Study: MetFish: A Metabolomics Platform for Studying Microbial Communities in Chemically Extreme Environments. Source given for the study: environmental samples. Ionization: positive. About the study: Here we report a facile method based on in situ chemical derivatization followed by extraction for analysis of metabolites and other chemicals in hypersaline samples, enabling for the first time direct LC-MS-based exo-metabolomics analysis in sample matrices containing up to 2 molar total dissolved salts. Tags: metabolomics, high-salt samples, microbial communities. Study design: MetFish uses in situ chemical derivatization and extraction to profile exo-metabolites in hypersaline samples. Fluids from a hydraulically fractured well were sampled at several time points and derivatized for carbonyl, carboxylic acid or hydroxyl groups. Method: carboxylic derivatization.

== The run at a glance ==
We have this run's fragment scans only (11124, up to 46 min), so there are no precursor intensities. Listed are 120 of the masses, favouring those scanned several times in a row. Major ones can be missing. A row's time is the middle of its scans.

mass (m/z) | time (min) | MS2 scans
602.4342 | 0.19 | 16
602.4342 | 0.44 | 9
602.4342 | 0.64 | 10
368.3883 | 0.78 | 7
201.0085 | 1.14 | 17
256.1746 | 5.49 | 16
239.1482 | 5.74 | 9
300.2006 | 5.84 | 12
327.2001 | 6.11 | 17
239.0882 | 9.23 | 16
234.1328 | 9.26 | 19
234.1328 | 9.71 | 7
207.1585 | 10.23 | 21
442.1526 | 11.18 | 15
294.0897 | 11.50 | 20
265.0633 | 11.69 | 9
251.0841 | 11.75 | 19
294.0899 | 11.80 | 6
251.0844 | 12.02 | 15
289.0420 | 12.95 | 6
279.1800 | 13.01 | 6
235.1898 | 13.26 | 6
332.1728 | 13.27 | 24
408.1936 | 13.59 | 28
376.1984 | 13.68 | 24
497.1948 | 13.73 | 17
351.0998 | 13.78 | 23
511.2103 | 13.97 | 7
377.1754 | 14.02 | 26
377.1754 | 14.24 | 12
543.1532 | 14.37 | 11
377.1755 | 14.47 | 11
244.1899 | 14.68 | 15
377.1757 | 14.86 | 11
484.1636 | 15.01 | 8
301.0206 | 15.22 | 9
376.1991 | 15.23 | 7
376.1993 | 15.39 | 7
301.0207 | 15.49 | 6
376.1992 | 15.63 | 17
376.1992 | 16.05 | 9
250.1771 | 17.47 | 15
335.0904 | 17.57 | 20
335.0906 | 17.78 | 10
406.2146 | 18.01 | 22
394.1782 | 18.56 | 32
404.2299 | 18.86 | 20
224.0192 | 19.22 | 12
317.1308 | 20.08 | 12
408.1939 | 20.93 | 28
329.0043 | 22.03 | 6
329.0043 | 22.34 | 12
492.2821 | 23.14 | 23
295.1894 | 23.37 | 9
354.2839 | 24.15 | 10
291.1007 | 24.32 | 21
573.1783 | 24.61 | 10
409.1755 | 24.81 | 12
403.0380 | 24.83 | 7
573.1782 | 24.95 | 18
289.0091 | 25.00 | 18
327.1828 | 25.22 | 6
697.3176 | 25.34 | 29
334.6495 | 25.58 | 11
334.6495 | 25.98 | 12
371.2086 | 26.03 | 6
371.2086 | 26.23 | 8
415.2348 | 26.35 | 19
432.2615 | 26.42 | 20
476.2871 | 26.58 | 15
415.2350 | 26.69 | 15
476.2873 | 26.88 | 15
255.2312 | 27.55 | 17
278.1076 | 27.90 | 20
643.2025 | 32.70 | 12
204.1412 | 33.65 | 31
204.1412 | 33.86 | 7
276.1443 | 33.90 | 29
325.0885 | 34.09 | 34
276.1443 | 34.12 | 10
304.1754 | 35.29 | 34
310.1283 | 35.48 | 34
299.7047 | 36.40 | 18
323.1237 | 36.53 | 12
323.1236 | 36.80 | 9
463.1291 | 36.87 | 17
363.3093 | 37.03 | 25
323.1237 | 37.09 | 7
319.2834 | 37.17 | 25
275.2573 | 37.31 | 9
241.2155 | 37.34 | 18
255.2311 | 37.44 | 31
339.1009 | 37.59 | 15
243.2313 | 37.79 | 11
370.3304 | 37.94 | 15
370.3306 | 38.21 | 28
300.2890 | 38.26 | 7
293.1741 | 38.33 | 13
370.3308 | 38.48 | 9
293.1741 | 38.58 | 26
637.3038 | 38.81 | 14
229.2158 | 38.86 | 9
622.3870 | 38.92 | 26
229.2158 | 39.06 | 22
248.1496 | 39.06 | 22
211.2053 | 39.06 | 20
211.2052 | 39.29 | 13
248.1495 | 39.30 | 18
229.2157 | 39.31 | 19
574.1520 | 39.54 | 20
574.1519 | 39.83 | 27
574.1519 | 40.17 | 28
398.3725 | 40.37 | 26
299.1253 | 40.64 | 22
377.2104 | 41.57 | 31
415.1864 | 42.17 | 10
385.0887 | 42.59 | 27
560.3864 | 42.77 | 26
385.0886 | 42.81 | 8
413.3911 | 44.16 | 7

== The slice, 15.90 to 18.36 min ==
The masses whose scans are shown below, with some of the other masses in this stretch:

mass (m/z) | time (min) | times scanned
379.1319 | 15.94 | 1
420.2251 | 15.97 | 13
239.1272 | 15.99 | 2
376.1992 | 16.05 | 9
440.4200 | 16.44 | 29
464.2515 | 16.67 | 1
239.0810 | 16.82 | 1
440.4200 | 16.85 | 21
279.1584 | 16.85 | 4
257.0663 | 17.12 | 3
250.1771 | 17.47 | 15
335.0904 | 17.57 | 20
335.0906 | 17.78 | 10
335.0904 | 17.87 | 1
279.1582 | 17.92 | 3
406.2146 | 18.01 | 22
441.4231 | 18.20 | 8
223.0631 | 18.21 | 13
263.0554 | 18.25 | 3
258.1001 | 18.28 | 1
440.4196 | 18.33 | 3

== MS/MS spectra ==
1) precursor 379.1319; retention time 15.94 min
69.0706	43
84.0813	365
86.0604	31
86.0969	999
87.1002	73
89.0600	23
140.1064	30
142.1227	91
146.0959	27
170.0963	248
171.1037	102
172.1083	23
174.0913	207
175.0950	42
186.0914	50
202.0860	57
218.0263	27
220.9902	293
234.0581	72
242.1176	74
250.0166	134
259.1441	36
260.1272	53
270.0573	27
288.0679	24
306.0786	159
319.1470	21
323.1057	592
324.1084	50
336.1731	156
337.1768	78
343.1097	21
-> Likely formula C18H22N2O5S ([M+H]+, ion C18H23N2O5S+).
Peak assignments:
  m/z 69.0706 C5H9+
  m/z 84.0813 C5H10N+
  m/z 86.0969 C5H12N+
  m/z 142.1227 C8H16NO+
  m/z 170.0963 C12H12N+
  m/z 171.1037 C12H13N+•
  m/z 174.0913 C11H12NO+
  m/z 186.0914 C12H12NO+
  m/z 202.0860 C12H12NO2+
  m/z 234.0581 C12H12NO2S+
  m/z 242.1176 C15H16NO2+
  m/z 250.0166 C11H8NO4S+
  m/z 323.1057 C15H19N2O4S+ (loss of C3H4O)

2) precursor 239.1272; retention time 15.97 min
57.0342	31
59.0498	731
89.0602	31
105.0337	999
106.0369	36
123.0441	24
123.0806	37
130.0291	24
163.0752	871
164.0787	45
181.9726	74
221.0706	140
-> Likely formula C13H18O4 ([M+H]+, ion C13H19O4+).
Chance of each structure for C13H18O4 [M+H]+:
  2-[2-(2-methoxyethoxy)ethoxy]-1-phenylethanone, COCCOCCOCC(=O)c1ccccc1 14%
  1-(2-hydroxypropoxy)propan-2-yl benzoate, CC(O)COCC(C)OC(=O)c1ccccc1 9%
  something else 77%
Peak assignments:
  m/z 59.0498 C3H7O+
  m/z 105.0337 C7H5O+
  m/z 163.0752 C10H11O2+ (loss of C3H8O2)

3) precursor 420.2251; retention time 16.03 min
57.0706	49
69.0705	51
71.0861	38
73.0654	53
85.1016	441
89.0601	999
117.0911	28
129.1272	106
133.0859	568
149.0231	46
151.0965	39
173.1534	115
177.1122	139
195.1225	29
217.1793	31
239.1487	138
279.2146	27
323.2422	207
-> [M+NH4]+ of C16H34O9S; best candidate, uncertain: CCCCCCOCCOCCOCCOCCOCCOS(=O)(=O)O. Likely class: Organic sulfuric acids and derivatives.
Chance of each structure for C16H34O9S [M+NH4]+:
  CCCCCCOCCOCCOCCOCCOCCOS(=O)(=O)O 54%
  something else 46%
Peak assignments:
  m/z 57.0706 C4H9+
  m/z 69.0705 C5H9+
  m/z 73.0654 C4H9O+
  m/z 85.1016 C6H13+
  m/z 89.0601 C4H9O2+
  m/z 129.1272 C8H17O+
  m/z 133.0859 C6H13O3+
  m/z 149.0231 C8H5O3+
  m/z 173.1534 C10H21O2+
  m/z 177.1122 C8H17O4+
  m/z 239.1487 C10H23O6+
  m/z 323.2422 C16H35O6+ (loss of H3NO3S)

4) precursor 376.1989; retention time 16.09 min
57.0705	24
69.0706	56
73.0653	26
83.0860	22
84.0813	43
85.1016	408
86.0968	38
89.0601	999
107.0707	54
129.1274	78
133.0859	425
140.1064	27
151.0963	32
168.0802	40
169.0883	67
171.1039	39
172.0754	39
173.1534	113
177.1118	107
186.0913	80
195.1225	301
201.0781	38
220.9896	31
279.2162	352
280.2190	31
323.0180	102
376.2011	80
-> [M+NH4]+ of C14H30O8S; best candidate, uncertain: CCCCCCOCCOCCOCCOCCOS(=O)(=O)O.
Chance of each structure for C14H30O8S [M+NH4]+:
  CCCCCCOCCOCCOCCOCCOS(=O)(=O)O 60%
  something else 40%
Peak assignments:
  m/z 69.0706 C5H9+
  m/z 85.1016 C6H13+
  m/z 89.0601 C4H9O2+
  m/z 107.0707 C4H11O3+
  m/z 129.1274 C8H17O+
  m/z 133.0859 C6H13O3+
  m/z 173.1534 C10H21O2+
  m/z 177.1118 C8H17O4+
  m/z 186.0913 C12H12NO+
  m/z 195.1225 C8H19O5+
  m/z 279.2162 C14H31O5+ (loss of H3NO3S)
  m/z 376.2011 precursor

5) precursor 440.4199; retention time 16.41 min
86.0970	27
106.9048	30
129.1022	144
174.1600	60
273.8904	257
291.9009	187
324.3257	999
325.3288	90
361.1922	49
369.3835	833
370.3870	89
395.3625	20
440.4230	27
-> Tentative formulas, best first: C26H54N3O2+ 0.58. The first would be C26H53N3O2 as [M+H]+. Under C26H54N3O2+: assigned ions: 369.3835 C23H49N2O+, 324.3257 C21H42NO+, 174.1600 C8H20N3O+, 129.1022 C6H13N2O+.

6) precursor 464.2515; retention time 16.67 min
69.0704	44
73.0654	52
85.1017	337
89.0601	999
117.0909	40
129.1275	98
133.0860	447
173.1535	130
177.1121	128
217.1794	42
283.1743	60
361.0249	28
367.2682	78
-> Tentatively CCCCCCOCCOCCOCCOCCOCCOCCOS(=O)(=O)O or a related isomer (C18H38O10S, [M+NH4]+). Likely class: Organic sulfuric acids and derivatives.
Chance of each structure for C18H38O10S [M+NH4]+:
  CCCCCCOCCOCCOCCOCCOCCOCCOS(=O)(=O)O 39%
  something else 61%
Peak assignments:
  m/z 69.0704 C5H9+
  m/z 73.0654 C4H9O+
  m/z 85.1017 C6H13+
  m/z 89.0601 C4H9O2+
  m/z 117.0909 C6H13O2+
  m/z 129.1275 C8H17O+
  m/z 133.0860 C6H13O3+
  m/z 173.1535 C10H21O2+
  m/z 177.1121 C8H17O4+
  m/z 217.1794 C12H25O3+
  m/z 283.1743 C16H27O2S+
  m/z 367.2682 C18H39O7+ (loss of H3NO3S)

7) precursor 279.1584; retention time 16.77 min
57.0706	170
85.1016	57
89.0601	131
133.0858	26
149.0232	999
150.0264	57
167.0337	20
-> Likely formula C16H22O4 ([M+H]+, ion C16H23O4+). Likely class: Benzene and substituted derivatives.
Peak assignments:
  m/z 57.0706 C4H9+
  m/z 85.1016 C6H13+
  m/z 149.0232 C8H5O3+

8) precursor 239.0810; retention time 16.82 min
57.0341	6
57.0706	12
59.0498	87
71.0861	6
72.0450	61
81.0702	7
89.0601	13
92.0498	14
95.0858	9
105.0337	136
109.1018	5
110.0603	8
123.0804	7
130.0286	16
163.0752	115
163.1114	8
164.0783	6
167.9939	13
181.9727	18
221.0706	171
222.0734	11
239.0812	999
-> Ion formula C14H11N2O2+; adduct and structure open.
Peak assignments:
  m/z 92.0498 C6H6N+
  m/z 105.0337 C7H5O+
  m/z 221.0706 C14H9N2O+ (loss of H2O)
  m/z 239.0812 precursor

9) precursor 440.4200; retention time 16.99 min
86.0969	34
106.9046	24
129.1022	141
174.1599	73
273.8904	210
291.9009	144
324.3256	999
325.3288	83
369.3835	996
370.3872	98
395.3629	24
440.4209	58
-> Tentative formulas, best first: C26H54N3O2+ 0.58. The first would be C26H53N3O2 as [M+H]+. Under C26H54N3O2+: fragments: 369.3835 C23H49N2O+, 324.3256 C21H42NO+, 174.1599 C8H20N3O+, 129.1022 C6H13N2O+.

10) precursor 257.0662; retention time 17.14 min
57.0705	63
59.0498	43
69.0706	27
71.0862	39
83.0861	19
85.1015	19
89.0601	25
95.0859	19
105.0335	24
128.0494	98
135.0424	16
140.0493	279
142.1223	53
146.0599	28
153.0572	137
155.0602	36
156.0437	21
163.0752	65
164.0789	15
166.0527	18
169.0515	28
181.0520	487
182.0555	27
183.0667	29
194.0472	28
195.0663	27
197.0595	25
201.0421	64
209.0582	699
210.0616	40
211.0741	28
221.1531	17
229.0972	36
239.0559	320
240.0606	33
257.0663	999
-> Likely formula C12H8N4O3 ([M+H]+, ion C12H9N4O3+).
Peak assignments:
  m/z 128.0494 C9H6N+
  m/z 140.0493 C10H6N+
  m/z 146.0599 C9H8NO+
  m/z 153.0572 C11H7N+•
  m/z 169.0515 C9H5N4+ (loss of C3H4O3)
  m/z 183.0667 C10H7N4+ (loss of C2H2O3)
  m/z 239.0559 C12H7N4O2+ (loss of H2O)
  m/z 257.0663 precursor

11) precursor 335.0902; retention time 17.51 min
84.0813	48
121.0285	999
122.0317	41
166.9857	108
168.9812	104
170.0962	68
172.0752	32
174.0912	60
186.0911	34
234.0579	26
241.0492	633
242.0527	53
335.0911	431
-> Likely formula C20H14O5 ([M+H]+, ion C20H15O5+).
Chance of each structure for C20H14O5 [M+H]+:
  O=C(c1ccc(O)cc1)c1ccc(O)c(C(=O)c2ccc(O)cc2)c1 45%
  7-hydroxy-3,3-bis(4-hydroxyphenyl)-2-benzofuran-1-one, O=C1OC(c2ccc(O)cc2)(c2ccc(O)cc2)c2cccc(O)c21 6%
  O=C(c1ccc(O)cc1)c1cc(O)cc(C(=O)c2ccc(O)cc2)c1 5%
  4-hydroxy-3,3-bis(4-hydroxyphenyl)-2-benzofuran-1-one, O=C1OC(c2ccc(O)cc2)(c2ccc(O)cc2)c2c(O)cccc21 4%
  something else 40%
Peak assignments:
  m/z 121.0285 C7H5O2+
  m/z 241.0492 C14H9O4+ (loss of C6H6O)
  m/z 335.0911 precursor

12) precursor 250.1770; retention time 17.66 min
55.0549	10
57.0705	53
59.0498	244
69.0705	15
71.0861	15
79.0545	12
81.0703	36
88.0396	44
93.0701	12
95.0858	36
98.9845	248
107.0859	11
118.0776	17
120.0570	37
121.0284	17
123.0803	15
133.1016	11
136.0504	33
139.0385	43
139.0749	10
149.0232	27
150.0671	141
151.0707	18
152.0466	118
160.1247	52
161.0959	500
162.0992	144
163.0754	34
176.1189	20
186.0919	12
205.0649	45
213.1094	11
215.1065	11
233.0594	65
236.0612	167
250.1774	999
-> Ion formula C13H25NNaO2+; adduct and structure open. Another ion of the same compound would help confirm this.

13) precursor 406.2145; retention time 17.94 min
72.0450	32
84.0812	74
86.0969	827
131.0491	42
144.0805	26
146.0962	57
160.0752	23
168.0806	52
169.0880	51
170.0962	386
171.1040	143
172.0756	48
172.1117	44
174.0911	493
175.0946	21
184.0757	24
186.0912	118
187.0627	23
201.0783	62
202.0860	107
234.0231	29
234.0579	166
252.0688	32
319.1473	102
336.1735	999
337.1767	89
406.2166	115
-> Tentatively CCCC(=O)NCCCCCNS(=O)(=O)c1cccc2c(N(C)C)cccc12 or a related isomer (C21H31N3O3S, [M+H]+).
Chance of each structure for C21H31N3O3S [M+H]+:
  CCCC(=O)NCCCCCNS(=O)(=O)c1cccc2c(N(C)C)cccc12 37%
  something else 63%
Peak assignments:
  m/z 84.0812 C5H10N+
  m/z 86.0969 C5H12N+
  m/z 131.0491 C9H7O+
  m/z 146.0962 C10H12N+
  m/z 170.0962 C12H12N+
  m/z 171.1040 C12H13N+•
  m/z 172.0756 C11H10NO+
  m/z 172.1117 C12H14N+
  m/z 174.0911 C11H12NO+
  m/z 186.0912 C12H12NO+
  m/z 202.0860 C12H12NO2+
  m/z 234.0579 C12H12NO2S+
  m/z 319.1473 C17H23N2O2S+ (loss of C4H9NO)
  m/z 336.1735 C17H26N3O2S+ (loss of C4H6O)
  m/z 406.2166 precursor

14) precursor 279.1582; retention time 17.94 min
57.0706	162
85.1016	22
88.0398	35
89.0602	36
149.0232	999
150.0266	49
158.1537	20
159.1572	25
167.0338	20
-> Likely formula C16H22O4 ([M+H]+, ion C16H23O4+). Likely class: Benzene and substituted derivatives.
Peak assignments:
  m/z 57.0706 C4H9+
  m/z 149.0232 C8H5O3+

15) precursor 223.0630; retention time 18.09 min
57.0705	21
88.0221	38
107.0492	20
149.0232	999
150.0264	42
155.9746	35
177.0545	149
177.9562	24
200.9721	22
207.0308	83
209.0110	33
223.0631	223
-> Likely calcium adduct ion: CaC10H15O3+.

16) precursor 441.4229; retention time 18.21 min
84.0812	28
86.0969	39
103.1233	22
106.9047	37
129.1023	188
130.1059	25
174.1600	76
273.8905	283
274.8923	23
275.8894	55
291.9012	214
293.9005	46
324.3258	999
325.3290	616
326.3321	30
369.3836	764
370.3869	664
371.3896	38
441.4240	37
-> Small ions: 174.1600 C8H20N3O+, 129.1023 C6H13N2O+.

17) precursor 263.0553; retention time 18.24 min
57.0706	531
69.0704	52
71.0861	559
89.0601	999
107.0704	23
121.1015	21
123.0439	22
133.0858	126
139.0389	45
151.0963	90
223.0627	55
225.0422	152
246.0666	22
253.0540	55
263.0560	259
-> Small ions: 57.0706 C4H9+. Tentative formulas, best first: C8H16NaO6S+ 0.09.

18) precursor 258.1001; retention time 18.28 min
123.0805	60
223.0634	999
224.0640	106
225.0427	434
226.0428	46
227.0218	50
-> Reads as siloxane background ion.

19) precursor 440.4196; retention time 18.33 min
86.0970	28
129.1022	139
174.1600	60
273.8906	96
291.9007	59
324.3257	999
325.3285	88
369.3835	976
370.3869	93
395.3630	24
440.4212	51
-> Tentative formulas, best first: C26H54N3O2+ 0.81. The first would be C26H53N3O2 as [M+H]+. Under C26H54N3O2+: fragments: 369.3835 C23H49N2O+, 324.3257 C21H42NO+, 174.1600 C8H20N3O+, 129.1022 C6H13N2O+.

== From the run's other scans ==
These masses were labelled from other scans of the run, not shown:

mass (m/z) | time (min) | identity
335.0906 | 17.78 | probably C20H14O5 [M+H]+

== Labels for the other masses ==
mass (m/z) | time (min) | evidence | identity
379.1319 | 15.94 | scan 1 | probably C18H22N2O5S [M+H]+
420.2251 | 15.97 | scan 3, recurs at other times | tentatively CCCCCCOCCOCCOCCOCCOCCOS(=O)(=O)O, C16H34O9S [M+NH4]+, usually a lab contaminant (perhaps background, or a peak's tail)
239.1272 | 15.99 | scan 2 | probably C13H18O4 [M+H]+
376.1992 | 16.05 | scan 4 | tentatively CCCCCCOCCOCCOCCOCCOS(=O)(=O)O, C14H30O8S [M+NH4]+, usually a lab contaminant
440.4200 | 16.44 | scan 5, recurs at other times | unknown (perhaps background, or a peak's tail)
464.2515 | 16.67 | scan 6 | tentatively CCCCCCOCCOCCOCCOCCOCCOCCOS(=O)(=O)O or an isomer, C18H38O10S [M+NH4]+, usually a lab contaminant
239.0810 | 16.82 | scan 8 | C14H11N2O2+
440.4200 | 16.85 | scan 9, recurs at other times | unknown (perhaps background, or a peak's tail)
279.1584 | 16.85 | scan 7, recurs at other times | probably C16H22O4 [M+H]+ (perhaps background, or a peak's tail)
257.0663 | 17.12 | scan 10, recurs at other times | probably C12H8N4O3 [M+H]+ (perhaps background, or a peak's tail)
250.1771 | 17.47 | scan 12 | probably C13H25NNaO2+
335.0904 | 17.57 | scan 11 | probably C20H14O5 [M+H]+
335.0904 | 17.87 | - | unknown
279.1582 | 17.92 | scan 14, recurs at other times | probably C16H22O4 [M+H]+ (perhaps background, or a peak's tail)
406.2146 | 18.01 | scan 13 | tentatively CCCC(=O)NCCCCCNS(=O)(=O)c1cccc2c(N(C)C)cccc12 or an isomer, C21H31N3O3S [M+H]+
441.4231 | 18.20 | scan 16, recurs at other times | unknown (perhaps background, or a peak's tail)
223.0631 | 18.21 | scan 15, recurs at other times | probably a calcium adduct ion (perhaps background, or a peak's tail)
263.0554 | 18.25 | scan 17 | unknown
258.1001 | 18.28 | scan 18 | probably a siloxane background ion
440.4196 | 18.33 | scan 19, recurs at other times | unknown (perhaps background, or a peak's tail)